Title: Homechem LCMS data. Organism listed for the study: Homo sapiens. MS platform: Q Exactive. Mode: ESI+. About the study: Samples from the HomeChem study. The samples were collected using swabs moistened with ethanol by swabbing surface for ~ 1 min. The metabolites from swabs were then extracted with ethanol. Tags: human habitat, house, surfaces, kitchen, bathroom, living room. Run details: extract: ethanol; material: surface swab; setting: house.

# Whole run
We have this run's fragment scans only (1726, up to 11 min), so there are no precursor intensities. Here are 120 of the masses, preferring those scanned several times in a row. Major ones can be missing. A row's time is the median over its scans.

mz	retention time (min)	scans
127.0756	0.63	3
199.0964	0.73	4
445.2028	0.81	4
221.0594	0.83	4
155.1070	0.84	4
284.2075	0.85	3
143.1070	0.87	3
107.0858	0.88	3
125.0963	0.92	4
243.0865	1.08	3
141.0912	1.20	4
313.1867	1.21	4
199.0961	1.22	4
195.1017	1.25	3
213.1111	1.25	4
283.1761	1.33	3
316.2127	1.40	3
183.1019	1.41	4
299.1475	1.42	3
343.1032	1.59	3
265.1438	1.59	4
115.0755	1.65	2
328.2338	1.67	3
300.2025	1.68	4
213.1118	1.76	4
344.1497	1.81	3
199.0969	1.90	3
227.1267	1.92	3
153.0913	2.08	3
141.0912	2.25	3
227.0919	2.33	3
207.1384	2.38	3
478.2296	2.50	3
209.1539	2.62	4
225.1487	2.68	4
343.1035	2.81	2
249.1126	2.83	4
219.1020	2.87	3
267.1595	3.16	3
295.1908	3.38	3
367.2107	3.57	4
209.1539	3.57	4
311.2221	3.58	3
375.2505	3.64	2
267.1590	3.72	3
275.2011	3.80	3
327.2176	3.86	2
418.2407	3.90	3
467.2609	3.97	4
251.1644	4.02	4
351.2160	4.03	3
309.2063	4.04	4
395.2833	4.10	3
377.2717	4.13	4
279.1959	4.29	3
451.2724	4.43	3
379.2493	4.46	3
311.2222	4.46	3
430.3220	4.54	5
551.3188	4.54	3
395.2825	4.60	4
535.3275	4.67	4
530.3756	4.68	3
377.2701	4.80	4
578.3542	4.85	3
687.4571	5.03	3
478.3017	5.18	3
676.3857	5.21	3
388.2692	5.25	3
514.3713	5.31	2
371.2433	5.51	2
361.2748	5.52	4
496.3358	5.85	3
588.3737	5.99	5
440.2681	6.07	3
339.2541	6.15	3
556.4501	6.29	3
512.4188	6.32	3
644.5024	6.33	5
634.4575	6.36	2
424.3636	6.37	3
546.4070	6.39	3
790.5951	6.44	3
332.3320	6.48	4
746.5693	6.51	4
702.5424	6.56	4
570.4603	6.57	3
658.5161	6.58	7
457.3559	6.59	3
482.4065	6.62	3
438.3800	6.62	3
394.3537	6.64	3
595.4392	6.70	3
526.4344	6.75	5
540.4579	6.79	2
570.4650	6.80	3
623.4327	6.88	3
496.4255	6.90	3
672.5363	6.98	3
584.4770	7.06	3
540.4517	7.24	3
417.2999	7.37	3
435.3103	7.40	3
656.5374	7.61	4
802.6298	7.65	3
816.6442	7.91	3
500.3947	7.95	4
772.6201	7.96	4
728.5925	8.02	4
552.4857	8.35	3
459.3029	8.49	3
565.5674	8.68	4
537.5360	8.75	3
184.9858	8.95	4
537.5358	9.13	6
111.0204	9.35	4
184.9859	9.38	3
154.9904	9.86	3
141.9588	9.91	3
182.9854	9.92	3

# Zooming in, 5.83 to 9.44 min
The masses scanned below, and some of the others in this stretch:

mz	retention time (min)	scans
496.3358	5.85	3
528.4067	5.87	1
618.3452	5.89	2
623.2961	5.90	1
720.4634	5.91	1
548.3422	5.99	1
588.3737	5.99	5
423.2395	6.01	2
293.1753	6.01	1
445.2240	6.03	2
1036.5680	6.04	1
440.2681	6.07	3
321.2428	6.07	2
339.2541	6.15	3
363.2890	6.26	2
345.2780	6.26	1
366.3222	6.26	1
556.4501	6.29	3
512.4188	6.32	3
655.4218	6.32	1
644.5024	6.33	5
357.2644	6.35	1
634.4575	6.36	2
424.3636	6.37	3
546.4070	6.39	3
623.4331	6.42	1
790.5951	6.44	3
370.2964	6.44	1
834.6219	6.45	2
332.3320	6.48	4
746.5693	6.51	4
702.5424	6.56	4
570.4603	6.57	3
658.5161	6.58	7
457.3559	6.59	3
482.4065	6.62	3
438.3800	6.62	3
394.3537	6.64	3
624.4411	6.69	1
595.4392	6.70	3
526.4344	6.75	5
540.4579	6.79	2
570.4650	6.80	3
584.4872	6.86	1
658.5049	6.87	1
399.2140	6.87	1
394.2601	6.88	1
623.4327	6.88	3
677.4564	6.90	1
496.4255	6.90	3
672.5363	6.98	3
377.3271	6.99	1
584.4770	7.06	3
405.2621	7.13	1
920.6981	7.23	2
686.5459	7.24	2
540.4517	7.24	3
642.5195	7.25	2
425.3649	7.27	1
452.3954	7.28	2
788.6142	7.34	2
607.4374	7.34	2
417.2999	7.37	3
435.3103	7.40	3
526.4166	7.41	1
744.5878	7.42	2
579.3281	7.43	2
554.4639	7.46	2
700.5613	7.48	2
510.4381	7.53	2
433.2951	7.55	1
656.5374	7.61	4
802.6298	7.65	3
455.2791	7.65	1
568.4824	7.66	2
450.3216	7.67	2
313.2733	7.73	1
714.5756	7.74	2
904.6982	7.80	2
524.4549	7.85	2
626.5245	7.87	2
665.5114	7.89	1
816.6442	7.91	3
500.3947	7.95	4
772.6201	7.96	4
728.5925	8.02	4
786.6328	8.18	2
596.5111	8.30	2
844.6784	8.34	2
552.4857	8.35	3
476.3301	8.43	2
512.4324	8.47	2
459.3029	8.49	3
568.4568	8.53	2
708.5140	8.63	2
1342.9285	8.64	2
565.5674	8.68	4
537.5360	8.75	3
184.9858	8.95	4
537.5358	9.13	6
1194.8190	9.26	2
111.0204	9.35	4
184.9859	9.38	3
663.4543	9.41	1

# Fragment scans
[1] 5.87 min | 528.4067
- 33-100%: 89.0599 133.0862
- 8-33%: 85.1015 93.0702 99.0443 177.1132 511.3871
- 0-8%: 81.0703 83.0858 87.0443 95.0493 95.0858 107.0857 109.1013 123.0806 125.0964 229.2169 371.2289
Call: Small ions: 133.0862 C6H13O3+, 123.0806 C8H11O+, 109.1013 C8H13+, 107.0857 C8H11+, 99.0443 C5H7O2+, 95.0858 C7H11+, 95.0493 C6H7O+, 93.0702 C7H9+, 89.0599 C4H9O2+, 85.1015 C6H13+, 83.0858 C6H11+, 81.0703 C6H9+.

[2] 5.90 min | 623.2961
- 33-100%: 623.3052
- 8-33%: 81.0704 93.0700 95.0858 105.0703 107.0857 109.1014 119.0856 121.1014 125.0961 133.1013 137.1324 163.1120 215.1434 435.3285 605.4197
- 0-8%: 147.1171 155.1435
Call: Small ions: 163.1120 C11H15O+, 155.1435 C10H19O+, 147.1171 C11H15+, 137.1324 C10H17+, 133.1013 C10H13+, 119.0856 C9H11+, 109.1014 C8H13+, 107.0857 C8H11+, 105.0703 C8H9+, 95.0858 C7H11+, 93.0700 C7H9+, 81.0704 C6H9+.

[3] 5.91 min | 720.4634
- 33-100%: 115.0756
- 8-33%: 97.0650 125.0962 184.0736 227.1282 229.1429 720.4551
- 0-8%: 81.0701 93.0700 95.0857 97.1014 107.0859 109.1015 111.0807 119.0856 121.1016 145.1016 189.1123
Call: Small ions: 119.0856 C9H11+, 115.0756 C6H11O2+, 109.1015 C8H13+, 107.0859 C8H11+, 97.1014 C7H13+, 97.0650 C6H9O+, 95.0857 C7H11+, 93.0700 C7H9+, 81.0701 C6H9+.

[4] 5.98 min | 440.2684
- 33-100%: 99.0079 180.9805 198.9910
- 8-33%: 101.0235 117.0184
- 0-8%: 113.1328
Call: C20H38O7S, [M+NH4]+: Docusate or an isomer (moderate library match). CCCCC(CC)COC(=O)CC(C(=O)OCC(CC)CCCC)S(=O)(=O)O.
Peak formulas, by exact mass:
99.0079: C4H3O3+
101.0235: C4H5O3+
117.0184: C4H5O4+
180.9805: C4H5O6S+
198.9910: C4H7O7S+

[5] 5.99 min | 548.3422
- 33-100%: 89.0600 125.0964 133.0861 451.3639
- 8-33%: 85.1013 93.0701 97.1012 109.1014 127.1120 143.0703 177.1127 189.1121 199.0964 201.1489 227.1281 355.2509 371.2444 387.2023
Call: Best ion formula, uncertain: C27H50NO10+.
Peak formulas, by exact mass:
85.1013: C6H13+
89.0600: C4H9O2+
93.0701: C7H9+
97.1012: C7H13+
109.1014: C8H13+
127.1120: C8H15O+
133.0861: C6H13O3+
143.0703: C7H11O3+
177.1127: C8H17O4+
189.1121: C9H17O4+
199.0964: C10H15O4+
201.1489: C11H21O3+
227.1281: C12H19O4+
371.2444: C20H35O6+ loss of C7H15NO4
387.2023: C19H31O8+ loss of C8H19NO2

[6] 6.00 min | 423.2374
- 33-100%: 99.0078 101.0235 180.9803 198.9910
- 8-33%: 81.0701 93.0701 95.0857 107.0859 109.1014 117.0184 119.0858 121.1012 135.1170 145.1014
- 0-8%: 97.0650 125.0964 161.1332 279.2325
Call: Small ions: 161.1332 C12H17+, 145.1014 C11H13+, 135.1170 C10H15+, 119.0858 C9H11+, 117.0184 C4H5O4+, 109.1014 C8H13+, 107.0859 C8H11+, 101.0235 C4H5O3+, 99.0078 C4H3O3+, 97.0650 C6H9O+, 95.0857 C7H11+, 93.0701 C7H9+, 81.0701 C6H9+.

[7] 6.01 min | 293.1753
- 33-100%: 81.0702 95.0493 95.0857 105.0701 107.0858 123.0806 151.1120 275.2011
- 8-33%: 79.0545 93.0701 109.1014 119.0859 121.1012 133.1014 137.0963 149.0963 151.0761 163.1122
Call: Likely formula C17H24O4 ([M+H]+, ion C17H25O4+). (p = 0.75).
Peak formulas, by exact mass:
79.0545: C6H7+
81.0702: C6H9+
93.0701: C7H9+
95.0493: C6H7O+ loss of C11H18O3
95.0857: C7H11+ loss of C10H14O4
105.0701: C8H9+ loss of C9H16O4
107.0858: C8H11+ loss of C9H14O4
109.1014: C8H13+ loss of C9H12O4
119.0859: C9H11+ loss of C8H14O4
123.0806: C8H11O+ loss of C9H14O3
133.1014: C10H13+ loss of C7H12O4
137.0963: C9H13O+ loss of C8H12O3
149.0963: C10H13O+ loss of C7H12O3
151.0761: C9H11O2+ loss of C8H14O2
151.1120: C10H15O+ loss of C7H10O3
163.1122: C11H15O+ loss of C6H10O3

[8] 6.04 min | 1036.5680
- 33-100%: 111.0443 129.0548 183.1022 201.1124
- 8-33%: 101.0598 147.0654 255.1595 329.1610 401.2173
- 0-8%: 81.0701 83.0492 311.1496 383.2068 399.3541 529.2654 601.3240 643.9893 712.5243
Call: Likely formula C50H82O21 ([M+NH4]+, ion C50H86NO21+). (p = 0.80).
Peak formulas, by exact mass:
83.0492: C5H7O+
101.0598: C5H9O2+
111.0443: C6H7O2+
129.0548: C6H9O3+
147.0654: C6H11O4+
183.1022: C10H15O3+
201.1124: C10H17O4+
255.1595: C14H23O4+
329.1610: C16H25O7+
383.2068: C20H31O7+
401.2173: C20H33O8+
601.3240: C30H49O12+

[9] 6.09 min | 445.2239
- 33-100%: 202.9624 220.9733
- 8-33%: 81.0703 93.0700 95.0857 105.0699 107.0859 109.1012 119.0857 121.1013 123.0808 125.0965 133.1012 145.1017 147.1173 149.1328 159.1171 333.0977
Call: Elutes with scan 4, and the two masses fit one molecule, C20H38O7S, as [M+NH4]+ there and [M+Na]+ here. [M+Na]+ of C20H38O7S; a weak lead is Docusate, CCCCC(CC)COC(=O)CC(C(=O)OCC(CC)CCCC)S(=O)(=O)O or something close to it. (p = 0.61).
Ranked candidates for C20H38O7S [M+Na]+:
Docusate, CCCCC(CC)COC(=O)CC(C(=O)OCC(CC)CCCC)S(=O)(=O)O: 0.30
1,4-di(octan-3-yloxy)-1,4-dioxobutane-2-sulfonic acid, CCCCCC(CC)OC(=O)CC(C(=O)OC(CC)CCCCC)S(=O)(=O)O: 0.05
1,4-di(octan-2-yloxy)-1,4-dioxobutane-2-sulfonic acid, CCCCCCC(C)OC(=O)CC(C(=O)OC(C)CCCCCC)S(=O)(=O)O: 0.04
CCCCCC(C)(C)OC(=O)CC(C(=O)OC(C)(C)CCCCC)S(=O)(=O)O: 0.04
other: 0.57
Peak formulas, by exact mass:
81.0703: C6H9+
93.0700: C7H9+
95.0857: C7H11+
105.0699: C8H9+
107.0859: C8H11+
109.1012: C8H13+
119.0857: C9H11+
123.0808: C8H11O+
133.1012: C10H13+
145.1017: C11H13+
147.1173: C11H15+
149.1328: C11H17+
159.1171: C12H15+
202.9624: C4H4NaO6S+
220.9733: C4H6NaO7S+
333.0977: C12H22NaO7S+ loss of C8H16

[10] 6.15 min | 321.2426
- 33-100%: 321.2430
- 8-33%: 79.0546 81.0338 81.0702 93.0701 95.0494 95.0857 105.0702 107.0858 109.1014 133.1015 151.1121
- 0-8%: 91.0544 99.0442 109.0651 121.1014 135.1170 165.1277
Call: The ion is C20H33O3+. (p = 1.00).
Peak formulas, by exact mass:
79.0546: C6H7+
81.0338: C5H5O+
81.0702: C6H9+
91.0544: C7H7+
93.0701: C7H9+
95.0494: C6H7O+
95.0857: C7H11+
99.0442: C5H7O2+
105.0702: C8H9+
107.0858: C8H11+
109.0651: C7H9O+
109.1014: C8H13+
133.1015: C10H13+ loss of C10H20O3
135.1170: C10H15+ loss of C10H18O3
151.1121: C10H15O+ loss of C10H18O2
165.1277: C11H17O+ loss of C9H16O2
321.2430: C20H33O3+ (precursor)

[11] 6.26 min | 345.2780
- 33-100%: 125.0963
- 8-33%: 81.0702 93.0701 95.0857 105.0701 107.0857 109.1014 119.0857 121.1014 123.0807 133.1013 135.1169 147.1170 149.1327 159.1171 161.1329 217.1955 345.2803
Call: The ion is C23H37O2+. (p = 0.99).
Ranked candidates for C23H36O2 [M+H]+:
2,6,10,14-tetramethyl-18-oxononadeca-2,6,10,14-tetraenal, CC(=O)CCC=C(C)CCC=C(C)CCC=C(C)CCC=C(C)C=O: 0.13
other: 0.87
Peak formulas, by exact mass:
81.0702: C6H9+
93.0701: C7H9+
95.0857: C7H11+
105.0701: C8H9+
107.0857: C8H11+
109.1014: C8H13+
119.0857: C9H11+
123.0807: C8H11O+
133.1013: C10H13+
135.1169: C10H15+
147.1170: C11H15+ loss of C12H22O2
149.1327: C11H17+ loss of C12H20O2
159.1171: C12H15+ loss of C11H22O2
161.1329: C12H17+ loss of C11H20O2
217.1955: C16H25+ loss of C7H12O2
345.2803: C23H37O2+ (precursor)

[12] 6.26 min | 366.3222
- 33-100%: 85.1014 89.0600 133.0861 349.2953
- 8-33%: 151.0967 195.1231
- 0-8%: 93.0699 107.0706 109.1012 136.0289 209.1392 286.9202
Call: Likely formula C19H40O5 ([M+NH4]+, ion C19H44NO5+). (p = 0.97).
Ranked candidates for C19H40O5 [M+NH4]+:
2-[2-[2-(2-undecoxyethoxy)ethoxy]ethoxy]ethanol, CCCCCCCCCCCOCCOCCOCCOCCO: 0.49
other: 0.51
Peak formulas, by exact mass:
85.1014: C6H13+
93.0699: C7H9+
107.0706: C4H11O3+
109.1012: C8H13+
151.0967: C6H15O4+
195.1231: C8H19O5+ loss of C11H25N
209.1392: C9H21O5+ loss of C10H23N
349.2953: C19H41O5+ loss of NH3

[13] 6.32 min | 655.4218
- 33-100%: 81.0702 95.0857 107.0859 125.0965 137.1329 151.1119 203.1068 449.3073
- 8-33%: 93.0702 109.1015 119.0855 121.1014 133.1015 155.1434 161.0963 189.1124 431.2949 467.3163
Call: Formula only (level 4): C39H58O8, [M+H]+.
Peak formulas, by exact mass:
81.0702: C6H9+
93.0702: C7H9+
95.0857: C7H11+
107.0859: C8H11+
109.1015: C8H13+
119.0855: C9H11+
133.1015: C10H13+
137.1329: C10H17+
151.1119: C10H15O+
155.1434: C10H19O+
161.0963: C11H13O+
189.1124: C9H17O4+
203.1068: C13H15O2+
431.2949: C30H39O2+
449.3073: C30H41O3+
467.3163: C30H43O4+ loss of C9H16O4

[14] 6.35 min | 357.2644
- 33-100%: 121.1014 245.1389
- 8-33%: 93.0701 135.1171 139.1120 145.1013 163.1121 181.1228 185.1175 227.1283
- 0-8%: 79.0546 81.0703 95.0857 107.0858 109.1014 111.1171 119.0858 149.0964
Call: Likely formula C20H36O5 ([M+H]+, ion C20H37O5+). (p = 0.99).
Peak formulas, by exact mass:
79.0546: C6H7+
81.0703: C6H9+
93.0701: C7H9+
95.0857: C7H11+
107.0858: C8H11+
111.1171: C8H15+
119.0858: C9H11+
135.1171: C10H15+
139.1120: C9H15O+
145.1013: C11H13+
163.1121: C11H15O+
181.1228: C11H17O2+ loss of C9H20O3
185.1175: C10H17O3+ loss of C10H20O2
227.1283: C12H19O4+ loss of C8H18O
245.1389: C12H21O5+ loss of C8H16

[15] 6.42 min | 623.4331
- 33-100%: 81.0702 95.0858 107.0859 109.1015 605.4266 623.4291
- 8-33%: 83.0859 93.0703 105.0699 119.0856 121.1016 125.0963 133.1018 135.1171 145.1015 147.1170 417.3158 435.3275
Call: The ion is C39H59O6+. (p = 0.96).
Peak formulas, by exact mass:
81.0702: C6H9+
83.0859: C6H11+
93.0703: C7H9+
95.0858: C7H11+
105.0699: C8H9+
107.0859: C8H11+
109.1015: C8H13+
119.0856: C9H11+
133.1018: C10H13+
135.1171: C10H15+
145.1015: C11H13+
147.1170: C11H15+
417.3158: C30H41O+
435.3275: C30H43O2+ loss of C9H16O4
623.4291: C39H59O6+ (precursor)

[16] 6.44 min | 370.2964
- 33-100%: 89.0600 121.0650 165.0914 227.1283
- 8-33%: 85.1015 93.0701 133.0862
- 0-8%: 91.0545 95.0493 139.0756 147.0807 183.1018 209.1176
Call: Likely formula C21H36O4 ([M+NH4]+, ion C21H40NO4+). (p = 0.99).
Ranked candidates for C21H36O4 [M+NH4]+:
CCCCCCC(C)(C)c1ccc(OCCOCCOCCO)cc1: 0.29
other: 0.71
Peak formulas, by exact mass:
85.1015: C6H13+
93.0701: C7H9+
95.0493: C6H7O+
121.0650: C8H9O+
139.0756: C8H11O2+
147.0807: C10H11O+
165.0914: C10H13O2+
227.1283: C12H19O4+ loss of C9H21N

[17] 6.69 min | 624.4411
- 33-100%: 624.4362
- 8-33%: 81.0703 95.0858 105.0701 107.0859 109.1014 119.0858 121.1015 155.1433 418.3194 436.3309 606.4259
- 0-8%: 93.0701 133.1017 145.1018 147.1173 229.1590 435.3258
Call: Small ions: 155.1433 C10H19O+, 147.1173 C11H15+, 145.1018 C11H13+, 133.1017 C10H13+, 119.0858 C9H11+, 109.1014 C8H13+, 107.0859 C8H11+, 105.0701 C8H9+, 95.0858 C7H11+, 93.0701 C7H9+, 81.0703 C6H9+.

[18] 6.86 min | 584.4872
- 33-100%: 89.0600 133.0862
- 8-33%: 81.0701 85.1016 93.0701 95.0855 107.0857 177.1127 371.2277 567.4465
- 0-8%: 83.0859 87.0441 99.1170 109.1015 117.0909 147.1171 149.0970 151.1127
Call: Small ions: 147.1171 C11H15+, 133.0862 C6H13O3+, 117.0909 C6H13O2+, 109.1015 C8H13+, 107.0857 C8H11+, 99.1170 C7H15+, 95.0855 C7H11+, 93.0701 C7H9+, 89.0600 C4H9O2+, 87.0441 C4H7O2+, 85.1016 C6H13+, 83.0859 C6H11+, 81.0701 C6H9+.

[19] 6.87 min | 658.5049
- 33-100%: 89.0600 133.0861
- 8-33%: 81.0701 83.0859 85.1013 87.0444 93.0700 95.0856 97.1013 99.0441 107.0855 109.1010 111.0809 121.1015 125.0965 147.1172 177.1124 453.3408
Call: Best ion formula, uncertain: C40H68NO6+. (p = 0.83).
Peak formulas, by exact mass:
81.0701: C6H9+
83.0859: C6H11+
85.1013: C6H13+
87.0444: C4H7O2+
93.0700: C7H9+
95.0856: C7H11+
97.1013: C7H13+
99.0441: C5H7O2+
107.0855: C8H11+
109.1010: C8H13+
111.0809: C7H11O+
147.1172: C11H15+

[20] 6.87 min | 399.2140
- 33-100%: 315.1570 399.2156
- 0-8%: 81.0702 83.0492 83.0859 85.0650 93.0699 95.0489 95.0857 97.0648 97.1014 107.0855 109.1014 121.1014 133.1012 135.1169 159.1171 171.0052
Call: Likely formula C22H32O5 ([M+Na]+, ion C22H32NaO5+). (p = 0.75).
Peak formulas, by exact mass:
81.0702: C6H9+
83.0492: C5H7O+
83.0859: C6H11+
85.0650: C5H9O+
93.0699: C7H9+
95.0489: C6H7O+
95.0857: C7H11+
97.0648: C6H9O+
97.1014: C7H13+
107.0855: C8H11+
109.1014: C8H13+
133.1012: C10H13+
135.1169: C10H15+
159.1171: C12H15+
315.1570: C17H24NaO4+ loss of C5H8O
399.2156: C22H32NaO5+ (precursor)

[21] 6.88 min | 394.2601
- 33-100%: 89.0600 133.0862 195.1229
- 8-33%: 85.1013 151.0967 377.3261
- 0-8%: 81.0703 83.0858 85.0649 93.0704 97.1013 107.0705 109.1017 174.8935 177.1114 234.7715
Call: Elutes with scan 20, and together they fit one molecule, C22H32O5, as [M+Na]+ there and [M+NH4]+ here. That would make the ion C22H36NO5+.
Peak formulas, by exact mass:
85.0649: C5H9O+
85.1013: C6H13+
97.1013: C7H13+
107.0705: C4H11O3+
151.0967: C6H15O4+
195.1229: C8H19O5+ loss of C14H17N

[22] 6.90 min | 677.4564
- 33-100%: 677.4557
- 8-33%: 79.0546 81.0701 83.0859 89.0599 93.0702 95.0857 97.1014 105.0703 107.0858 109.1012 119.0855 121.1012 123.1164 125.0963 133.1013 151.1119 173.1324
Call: Small ions: 173.1324 C13H17+, 151.1119 C10H15O+, 133.1013 C10H13+, 119.0855 C9H11+, 109.1012 C8H13+, 107.0858 C8H11+, 105.0703 C8H9+, 97.1014 C7H13+, 95.0857 C7H11+, 93.0702 C7H9+, 89.0599 C4H9O2+, 83.0859 C6H11+, 81.0701 C6H9+, 79.0546 C6H7+.

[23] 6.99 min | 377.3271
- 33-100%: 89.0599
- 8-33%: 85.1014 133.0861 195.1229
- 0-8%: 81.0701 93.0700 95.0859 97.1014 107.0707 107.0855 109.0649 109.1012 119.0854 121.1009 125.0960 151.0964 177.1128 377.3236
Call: [M+H]+ of C21H44O5; a weak lead is 2-[2-[2-(2-tridecoxyethoxy)ethoxy]ethoxy]ethanol, CCCCCCCCCCCCCOCCOCCOCCOCCO or something close to it. (p = 0.61). Class: Organooxygen compounds.
Peak formulas, by exact mass:
81.0701: C6H9+
85.1014: C6H13+
95.0859: C7H11+
107.0707: C4H11O3+
107.0855: C8H11+
195.1229: C8H19O5+ loss of C13H26
377.3236: C21H45O5+ (precursor)

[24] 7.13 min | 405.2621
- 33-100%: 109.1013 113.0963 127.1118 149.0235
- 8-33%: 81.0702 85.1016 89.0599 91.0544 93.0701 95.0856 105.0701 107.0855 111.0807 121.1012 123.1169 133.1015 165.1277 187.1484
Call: Ranked ion formulas (unconfirmed): C22H38NaO5+, score 0.14. Small ions: 165.1277 C11H17O+, 133.1015 C10H13+, 127.1118 C8H15O+, 123.1169 C9H15+, 113.0963 C7H13O+, 111.0807 C7H11O+, 109.1013 C8H13+, 107.0855 C8H11+, 105.0701 C8H9+, 95.0856 C7H11+, 93.0701 C7H9+, 91.0544 C7H7+, 89.0599 C4H9O2+, 85.1016 C6H13+, 81.0702 C6H9+.

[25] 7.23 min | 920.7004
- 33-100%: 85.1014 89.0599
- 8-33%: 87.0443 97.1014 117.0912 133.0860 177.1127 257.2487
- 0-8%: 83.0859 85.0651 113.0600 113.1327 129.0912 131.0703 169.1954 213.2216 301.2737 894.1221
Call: Small ions: 133.0860 C6H13O3+, 117.0912 C6H13O2+, 97.1014 C7H13+, 89.0599 C4H9O2+, 87.0443 C4H7O2+, 85.1014 C6H13+.

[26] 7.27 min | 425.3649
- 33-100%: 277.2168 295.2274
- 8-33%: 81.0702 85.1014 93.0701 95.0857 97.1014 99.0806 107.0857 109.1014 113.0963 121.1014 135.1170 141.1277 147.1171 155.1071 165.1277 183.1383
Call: Small ions: 165.1277 C11H17O+, 155.1071 C9H15O2+, 147.1171 C11H15+, 141.1277 C9H17O+, 135.1170 C10H15+, 113.0963 C7H13O+, 109.1014 C8H13+, 107.0857 C8H11+, 99.0806 C6H11O+, 97.1014 C7H13+, 95.0857 C7H11+, 93.0701 C7H9+, 85.1014 C6H13+, 81.0702 C6H9+.

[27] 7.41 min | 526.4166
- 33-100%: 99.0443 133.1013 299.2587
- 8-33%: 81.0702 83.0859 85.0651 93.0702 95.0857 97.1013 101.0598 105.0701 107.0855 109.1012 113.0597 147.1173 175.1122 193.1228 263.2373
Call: Small ions: 147.1173 C11H15+, 133.1013 C10H13+, 113.0597 C6H9O2+, 109.1012 C8H13+, 107.0855 C8H11+, 105.0701 C8H9+, 101.0598 C5H9O2+, 99.0443 C5H7O2+, 97.1013 C7H13+, 95.0857 C7H11+, 93.0702 C7H9+, 85.0651 C5H9O+, 83.0859 C6H11+, 81.0702 C6H9+.

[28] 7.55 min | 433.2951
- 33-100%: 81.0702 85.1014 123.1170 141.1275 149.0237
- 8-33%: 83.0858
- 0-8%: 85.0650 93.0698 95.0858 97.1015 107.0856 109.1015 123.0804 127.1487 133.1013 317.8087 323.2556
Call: Likely formula C26H40O5 ([M+H]+, ion C26H41O5+). (p = 0.82).
Peak formulas, by exact mass:
81.0702: C6H9+
83.0858: C6H11+
85.1014: C6H13+
95.0858: C7H11+
97.1015: C7H13+
109.1015: C8H13+
123.1170: C9H15+
141.1275: C9H17O+
149.0237: C8H5O3+

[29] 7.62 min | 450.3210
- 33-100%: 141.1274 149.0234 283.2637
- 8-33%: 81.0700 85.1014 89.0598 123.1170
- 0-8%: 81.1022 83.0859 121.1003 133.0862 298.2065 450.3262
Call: Likely formula C26H40O5 ([M+NH4]+, ion C26H44NO5+). (p = 0.87).
Peak formulas, by exact mass:
81.0700: C6H9+
83.0859: C6H11+
85.1014: C6H13+
123.1170: C9H15+
141.1274: C9H17O+
149.0234: C8H5O3+
283.2637: C18H35O2+ loss of C8H9NO3
450.3262: C26H44NO5+ (precursor)

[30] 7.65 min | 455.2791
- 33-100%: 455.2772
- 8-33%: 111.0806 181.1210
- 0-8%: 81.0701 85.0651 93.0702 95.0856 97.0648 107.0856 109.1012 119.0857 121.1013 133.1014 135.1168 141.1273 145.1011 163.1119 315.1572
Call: Best ion formula, uncertain: C26H40NaO5+. This ion alone may not settle the call. (p = 0.74).
Peak formulas, by exact mass:
81.0701: C6H9+
85.0651: C5H9O+
93.0702: C7H9+
95.0856: C7H11+
97.0648: C6H9O+
107.0856: C8H11+
109.1012: C8H13+
111.0806: C7H11O+
119.0857: C9H11+
133.1014: C10H13+
135.1168: C10H15+
141.1273: C9H17O+
145.1011: C11H13+
163.1119: C11H15O+
181.1210: C9H18NaO2+
315.1572: C17H24NaO4+ loss of C9H16O
455.2772: C26H40NaO5+ (precursor)

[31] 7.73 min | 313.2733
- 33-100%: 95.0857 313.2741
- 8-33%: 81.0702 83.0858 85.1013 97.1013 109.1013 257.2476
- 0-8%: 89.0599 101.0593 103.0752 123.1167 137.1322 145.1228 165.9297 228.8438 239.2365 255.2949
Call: Likely the lipid MG 16:0 (C19H38O4, [M+H-H2O]+). (p = 0.77).
Peak formulas, by exact mass:
81.0702: C6H9+
83.0858: C6H11+
85.1013: C6H13+
95.0857: C7H11+
97.1013: C7H13+
101.0593: C5H9O2+
103.0752: C5H11O2+
109.1013: C8H13+
123.1167: C9H15+ loss of C10H22O3
137.1322: C10H17+ loss of C9H20O3
145.1228: C8H17O2+ loss of C11H20O
239.2365: C16H31O+ loss of C3H6O2
257.2476: C16H33O2+ loss of C3H4O
313.2741: C19H37O3+ (precursor)

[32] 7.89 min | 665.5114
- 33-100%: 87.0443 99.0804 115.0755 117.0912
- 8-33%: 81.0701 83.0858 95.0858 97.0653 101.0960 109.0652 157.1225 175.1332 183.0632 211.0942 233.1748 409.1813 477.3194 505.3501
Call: Small ions: 157.1225 C9H17O2+, 117.0912 C6H13O2+, 115.0755 C6H11O2+, 109.0652 C7H9O+, 101.0960 C6H13O+, 99.0804 C6H11O+, 97.0653 C6H9O+, 95.0858 C7H11+, 87.0443 C4H7O2+, 83.0858 C6H11+, 81.0701 C6H9+.

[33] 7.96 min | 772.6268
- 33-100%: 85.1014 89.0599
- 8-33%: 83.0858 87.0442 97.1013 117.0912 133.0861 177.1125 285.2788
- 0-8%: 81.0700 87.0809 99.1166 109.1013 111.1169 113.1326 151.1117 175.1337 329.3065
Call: Small ions: 133.0861 C6H13O3+, 117.0912 C6H13O2+, 111.1169 C8H15+, 109.1013 C8H13+, 99.1166 C7H15+, 97.1013 C7H13+, 89.0599 C4H9O2+, 87.0442 C4H7O2+, 85.1014 C6H13+, 83.0858 C6H11+.

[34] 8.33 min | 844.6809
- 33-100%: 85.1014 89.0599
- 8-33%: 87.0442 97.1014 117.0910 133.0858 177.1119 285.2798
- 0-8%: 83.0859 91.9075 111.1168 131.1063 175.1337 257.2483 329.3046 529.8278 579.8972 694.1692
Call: Small ions: 133.0858 C6H13O3+, 117.0910 C6H13O2+, 111.1168 C8H15+, 97.1014 C7H13+, 89.0599 C4H9O2+, 87.0442 C4H7O2+, 85.1014 C6H13+, 83.0859 C6H11+.

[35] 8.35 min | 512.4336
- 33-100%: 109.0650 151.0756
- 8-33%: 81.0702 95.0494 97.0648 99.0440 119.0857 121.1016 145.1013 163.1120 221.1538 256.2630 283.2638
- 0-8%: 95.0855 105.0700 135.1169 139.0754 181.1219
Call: Best ion formula, uncertain: C30H58NO5+. This ion alone may not settle the call. (p = 0.53).
Peak formulas, by exact mass:
81.0702: C6H9+
95.0494: C6H7O+
95.0855: C7H11+
97.0648: C6H9O+
99.0440: C5H7O2+
105.0700: C8H9+
109.0650: C7H9O+
119.0857: C9H11+
135.1169: C10H15+
139.0754: C8H11O2+
145.1013: C11H13+
151.0756: C9H11O2+
163.1120: C11H15O+
181.1219: C11H17O2+
221.1538: C14H21O2+
256.2630: C16H34NO+
283.2638: C18H35O2+

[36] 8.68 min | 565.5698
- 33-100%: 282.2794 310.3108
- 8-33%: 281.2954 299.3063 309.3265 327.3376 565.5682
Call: Likely N-[2-(hexadecanoylamino)ethyl]octadecanamide, CCCCCCCCCCCCCCCCCC(=O)NCCNC(=O)CCCCCCCCCCCCCCC or a close isomer (C36H72N2O2, [M+H]+). (p = 0.73).
Peak formulas, by exact mass:
281.2954: C18H37N2+
282.2794: C18H36NO+
299.3063: C18H39N2O+
309.3265: C20H41N2+
310.3108: C20H40NO+
327.3376: C20H43N2O+
565.5682: C36H73N2O2+ (precursor)

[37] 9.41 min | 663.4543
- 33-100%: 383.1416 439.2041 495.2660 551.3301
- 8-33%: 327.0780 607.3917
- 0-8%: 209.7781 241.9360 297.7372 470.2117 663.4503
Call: Likely Tris(2,4-di-tert-butylphenyl)phosphate, CC(C)(C)c1ccc(OP(=O)(Oc2ccc(C(C)(C)C)cc2C(C)(C)C)Oc2ccc(C(C)(C)C)cc2C(C)(C)C)c(C(C)(C)C)c1 (C42H63O4P, [M+H]+). (p = 0.76). Class: Organic phosphoric acids and derivatives.
Ranked candidates for C42H63O4P [M+H]+:
Tris(2,4-di-tert-butylphenyl)phosphate, CC(C)(C)c1ccc(OP(=O)(Oc2ccc(C(C)(C)C)cc2C(C)(C)C)Oc2ccc(C(C)(C)C)cc2C(C)(C)C)c(C(C)(C)C)c1: 0.76
tris(3,5-ditert-butylphenyl) phosphate, CC(C)(C)c1cc(OP(=O)(Oc2cc(C(C)(C)C)cc(C(C)(C)C)c2)Oc2cc(C(C)(C)C)cc(C(C)(C)C)c2)cc(C(C)(C)C)c1: 0.04
other: 0.20
Peak formulas, by exact mass:
327.0780: C18H16O4P+
383.1416: C22H24O4P+
439.2041: C26H32O4P+
495.2660: C30H40O4P+ loss of C12H24
551.3301: C34H48O4P+ loss of C8H16
607.3917: C38H56O4P+ loss of C4H8
663.4503: C42H64O4P+ (precursor)

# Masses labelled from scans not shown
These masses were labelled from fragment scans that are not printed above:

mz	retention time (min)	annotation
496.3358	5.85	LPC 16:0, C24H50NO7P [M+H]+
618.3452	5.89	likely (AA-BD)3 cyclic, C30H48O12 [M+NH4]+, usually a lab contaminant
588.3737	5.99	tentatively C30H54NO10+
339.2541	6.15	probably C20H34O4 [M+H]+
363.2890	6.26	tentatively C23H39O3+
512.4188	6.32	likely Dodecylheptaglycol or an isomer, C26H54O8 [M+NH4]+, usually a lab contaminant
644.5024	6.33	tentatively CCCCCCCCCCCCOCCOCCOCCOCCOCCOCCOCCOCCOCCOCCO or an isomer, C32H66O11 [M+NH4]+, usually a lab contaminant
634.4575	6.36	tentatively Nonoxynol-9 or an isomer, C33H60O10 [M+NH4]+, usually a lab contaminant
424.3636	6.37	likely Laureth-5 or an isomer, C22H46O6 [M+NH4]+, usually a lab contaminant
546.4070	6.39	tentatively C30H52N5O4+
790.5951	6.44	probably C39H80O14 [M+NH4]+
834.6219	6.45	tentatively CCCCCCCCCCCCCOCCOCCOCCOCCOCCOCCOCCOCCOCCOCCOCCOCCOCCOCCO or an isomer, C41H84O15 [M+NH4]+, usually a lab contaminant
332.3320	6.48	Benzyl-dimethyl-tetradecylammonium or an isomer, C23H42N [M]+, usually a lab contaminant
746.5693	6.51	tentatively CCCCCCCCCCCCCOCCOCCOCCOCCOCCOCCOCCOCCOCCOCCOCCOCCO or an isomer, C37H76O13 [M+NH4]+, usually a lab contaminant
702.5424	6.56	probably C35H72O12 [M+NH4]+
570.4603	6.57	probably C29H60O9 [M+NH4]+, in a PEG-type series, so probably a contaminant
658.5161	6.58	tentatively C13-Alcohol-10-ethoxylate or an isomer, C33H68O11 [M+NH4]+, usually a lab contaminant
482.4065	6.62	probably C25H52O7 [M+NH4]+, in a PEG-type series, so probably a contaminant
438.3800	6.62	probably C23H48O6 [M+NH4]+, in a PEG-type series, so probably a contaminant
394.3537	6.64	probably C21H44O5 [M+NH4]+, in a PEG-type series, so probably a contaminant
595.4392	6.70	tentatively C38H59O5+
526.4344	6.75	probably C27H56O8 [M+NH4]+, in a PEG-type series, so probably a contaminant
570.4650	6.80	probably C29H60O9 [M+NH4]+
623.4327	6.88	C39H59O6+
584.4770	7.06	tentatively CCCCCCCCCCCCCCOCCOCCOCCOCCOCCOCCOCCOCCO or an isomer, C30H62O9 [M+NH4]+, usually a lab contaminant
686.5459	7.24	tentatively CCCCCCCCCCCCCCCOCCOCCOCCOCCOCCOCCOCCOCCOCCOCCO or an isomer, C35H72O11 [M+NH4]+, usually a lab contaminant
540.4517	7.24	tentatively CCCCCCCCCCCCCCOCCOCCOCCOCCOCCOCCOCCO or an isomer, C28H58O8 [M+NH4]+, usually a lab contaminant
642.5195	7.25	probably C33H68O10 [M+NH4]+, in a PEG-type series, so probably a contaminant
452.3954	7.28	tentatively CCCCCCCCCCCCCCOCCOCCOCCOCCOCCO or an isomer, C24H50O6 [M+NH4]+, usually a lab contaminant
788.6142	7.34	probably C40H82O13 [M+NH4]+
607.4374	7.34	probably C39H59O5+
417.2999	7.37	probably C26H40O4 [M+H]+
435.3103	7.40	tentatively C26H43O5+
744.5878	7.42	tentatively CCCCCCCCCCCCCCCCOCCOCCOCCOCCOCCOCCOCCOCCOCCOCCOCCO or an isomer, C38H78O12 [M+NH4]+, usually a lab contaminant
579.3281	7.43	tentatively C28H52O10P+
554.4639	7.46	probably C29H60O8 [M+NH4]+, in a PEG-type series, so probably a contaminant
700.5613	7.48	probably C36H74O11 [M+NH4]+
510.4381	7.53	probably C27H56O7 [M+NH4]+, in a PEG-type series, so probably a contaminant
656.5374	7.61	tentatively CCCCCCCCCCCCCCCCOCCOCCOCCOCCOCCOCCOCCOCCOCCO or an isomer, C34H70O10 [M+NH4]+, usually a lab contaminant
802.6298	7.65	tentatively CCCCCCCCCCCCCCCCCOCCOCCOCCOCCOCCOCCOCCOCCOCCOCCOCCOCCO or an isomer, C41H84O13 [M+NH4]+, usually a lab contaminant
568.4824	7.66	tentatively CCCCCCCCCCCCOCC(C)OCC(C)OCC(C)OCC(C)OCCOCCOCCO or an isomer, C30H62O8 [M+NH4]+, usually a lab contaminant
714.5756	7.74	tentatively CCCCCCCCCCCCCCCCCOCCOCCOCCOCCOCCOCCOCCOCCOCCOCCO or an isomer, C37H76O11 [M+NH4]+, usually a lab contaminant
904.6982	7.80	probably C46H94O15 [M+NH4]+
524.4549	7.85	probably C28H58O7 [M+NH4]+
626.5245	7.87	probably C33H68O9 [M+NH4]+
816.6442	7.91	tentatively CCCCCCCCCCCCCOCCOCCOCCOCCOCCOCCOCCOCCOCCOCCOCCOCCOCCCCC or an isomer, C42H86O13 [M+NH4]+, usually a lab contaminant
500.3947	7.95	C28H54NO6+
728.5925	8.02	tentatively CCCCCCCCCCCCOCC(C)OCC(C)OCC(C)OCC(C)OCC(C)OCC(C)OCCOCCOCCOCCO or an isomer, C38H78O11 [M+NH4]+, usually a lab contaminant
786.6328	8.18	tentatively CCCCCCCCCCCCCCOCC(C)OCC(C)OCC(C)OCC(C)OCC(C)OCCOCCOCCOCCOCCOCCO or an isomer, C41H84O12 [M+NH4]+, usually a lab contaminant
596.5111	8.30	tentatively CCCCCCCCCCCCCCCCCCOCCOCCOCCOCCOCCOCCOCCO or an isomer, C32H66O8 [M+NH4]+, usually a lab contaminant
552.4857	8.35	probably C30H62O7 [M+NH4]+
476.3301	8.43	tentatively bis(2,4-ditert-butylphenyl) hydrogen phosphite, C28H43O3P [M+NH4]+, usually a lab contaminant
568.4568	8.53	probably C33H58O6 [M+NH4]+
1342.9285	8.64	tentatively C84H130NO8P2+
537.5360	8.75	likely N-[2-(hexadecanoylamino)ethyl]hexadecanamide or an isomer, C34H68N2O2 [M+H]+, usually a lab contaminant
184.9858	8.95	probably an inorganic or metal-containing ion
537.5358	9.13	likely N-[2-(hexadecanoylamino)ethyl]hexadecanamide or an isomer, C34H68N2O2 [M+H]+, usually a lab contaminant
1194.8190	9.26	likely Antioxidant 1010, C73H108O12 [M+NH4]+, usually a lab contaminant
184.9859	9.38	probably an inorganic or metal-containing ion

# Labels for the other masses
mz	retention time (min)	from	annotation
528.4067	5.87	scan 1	unassigned
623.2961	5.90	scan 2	unassigned
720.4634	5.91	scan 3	unassigned
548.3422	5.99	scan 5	tentatively C27H50NO10+
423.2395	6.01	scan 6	unassigned
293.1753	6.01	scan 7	probably C17H24O4 [M+H]+
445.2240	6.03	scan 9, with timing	probably [M+Na]+ of the molecule that gives 440.2681 (tentatively Docusate or an isomer), usually a lab contaminant
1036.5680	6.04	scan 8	probably C50H82O21 [M+NH4]+
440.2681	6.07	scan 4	tentatively Docusate or an isomer, C20H38O7S [M+NH4]+, usually a lab contaminant
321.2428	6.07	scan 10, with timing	probably [M+H-H2O]+ of the molecule that gives 339.2541 (C20H34O4)
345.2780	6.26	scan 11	C23H37O2+
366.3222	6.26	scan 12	probably C19H40O5 [M+NH4]+
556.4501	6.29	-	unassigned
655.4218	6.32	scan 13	probably C39H58O8 [M+H]+
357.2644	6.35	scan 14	probably C20H36O5 [M+H]+
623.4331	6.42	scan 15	C39H59O6+
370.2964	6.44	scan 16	probably C21H36O4 [M+NH4]+
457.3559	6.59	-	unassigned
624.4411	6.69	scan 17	unassigned
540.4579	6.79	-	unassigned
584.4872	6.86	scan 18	unassigned
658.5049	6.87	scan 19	tentatively C40H68NO6+
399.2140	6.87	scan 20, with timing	probably [M+Na]+ of the molecule that gives 394.2601 (C22H32O5)
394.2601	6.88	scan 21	probably C22H32O5 [M+NH4]+
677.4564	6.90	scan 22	unassigned
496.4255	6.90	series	probably an ethoxylated polymer, in a series with steps of C2H4O
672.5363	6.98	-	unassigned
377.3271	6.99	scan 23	tentatively 2-[2-[2-(2-tridecoxyethoxy)ethoxy]ethoxy]ethanol or an isomer, C21H44O5 [M+H]+, usually a lab contaminant
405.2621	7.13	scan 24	unassigned
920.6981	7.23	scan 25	unassigned
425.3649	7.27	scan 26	unassigned
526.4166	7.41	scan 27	unassigned
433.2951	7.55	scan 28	probably C26H40O5 [M+H]+
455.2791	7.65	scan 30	tentatively C26H40NaO5+
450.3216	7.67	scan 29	probably C26H40O5 [M+NH4]+
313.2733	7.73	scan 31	likely MG 16:0, C19H38O4 [M+H-H2O]+
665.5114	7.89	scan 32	unassigned
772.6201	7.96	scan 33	unassigned
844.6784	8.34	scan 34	unassigned
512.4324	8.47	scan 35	tentatively C30H58NO5+
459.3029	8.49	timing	probably [M+H]+ of the molecule that gives 476.3301 (C28H43O3P), usually a lab contaminant
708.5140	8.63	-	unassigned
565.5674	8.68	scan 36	likely N-[2-(hexadecanoylamino)ethyl]octadecanamide or an isomer, C36H72N2O2 [M+H]+, usually a lab contaminant
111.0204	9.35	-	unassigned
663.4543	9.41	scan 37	likely Tris(2,4-di-tert-butylphenyl)phosphate, C42H63O4P [M+H]+, usually a lab contaminant

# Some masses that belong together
- At 6.07 min, 2 masses probably come from one molecule, tentatively Docusate or an isomer (C20H38O7S), usually a lab contaminant: 440.2681 [M+NH4]+ and 445.2240 [M+Na]+.
- At 6.15 min, 2 masses probably come from one molecule, C20H34O4: 339.2541 [M+H]+ and 321.2428 [M+H-H2O]+.
- At 6.88 min, 2 masses probably come from one molecule, C22H32O5: 394.2601 [M+NH4]+ and 399.2140 [M+Na]+.
- At 8.43 min, 2 masses probably come from one molecule, tentatively bis(2,4-ditert-butylphenyl) hydrogen phosphite (C28H43O3P), usually a lab contaminant: 476.3301 [M+NH4]+ and 459.3029 [M+H]+.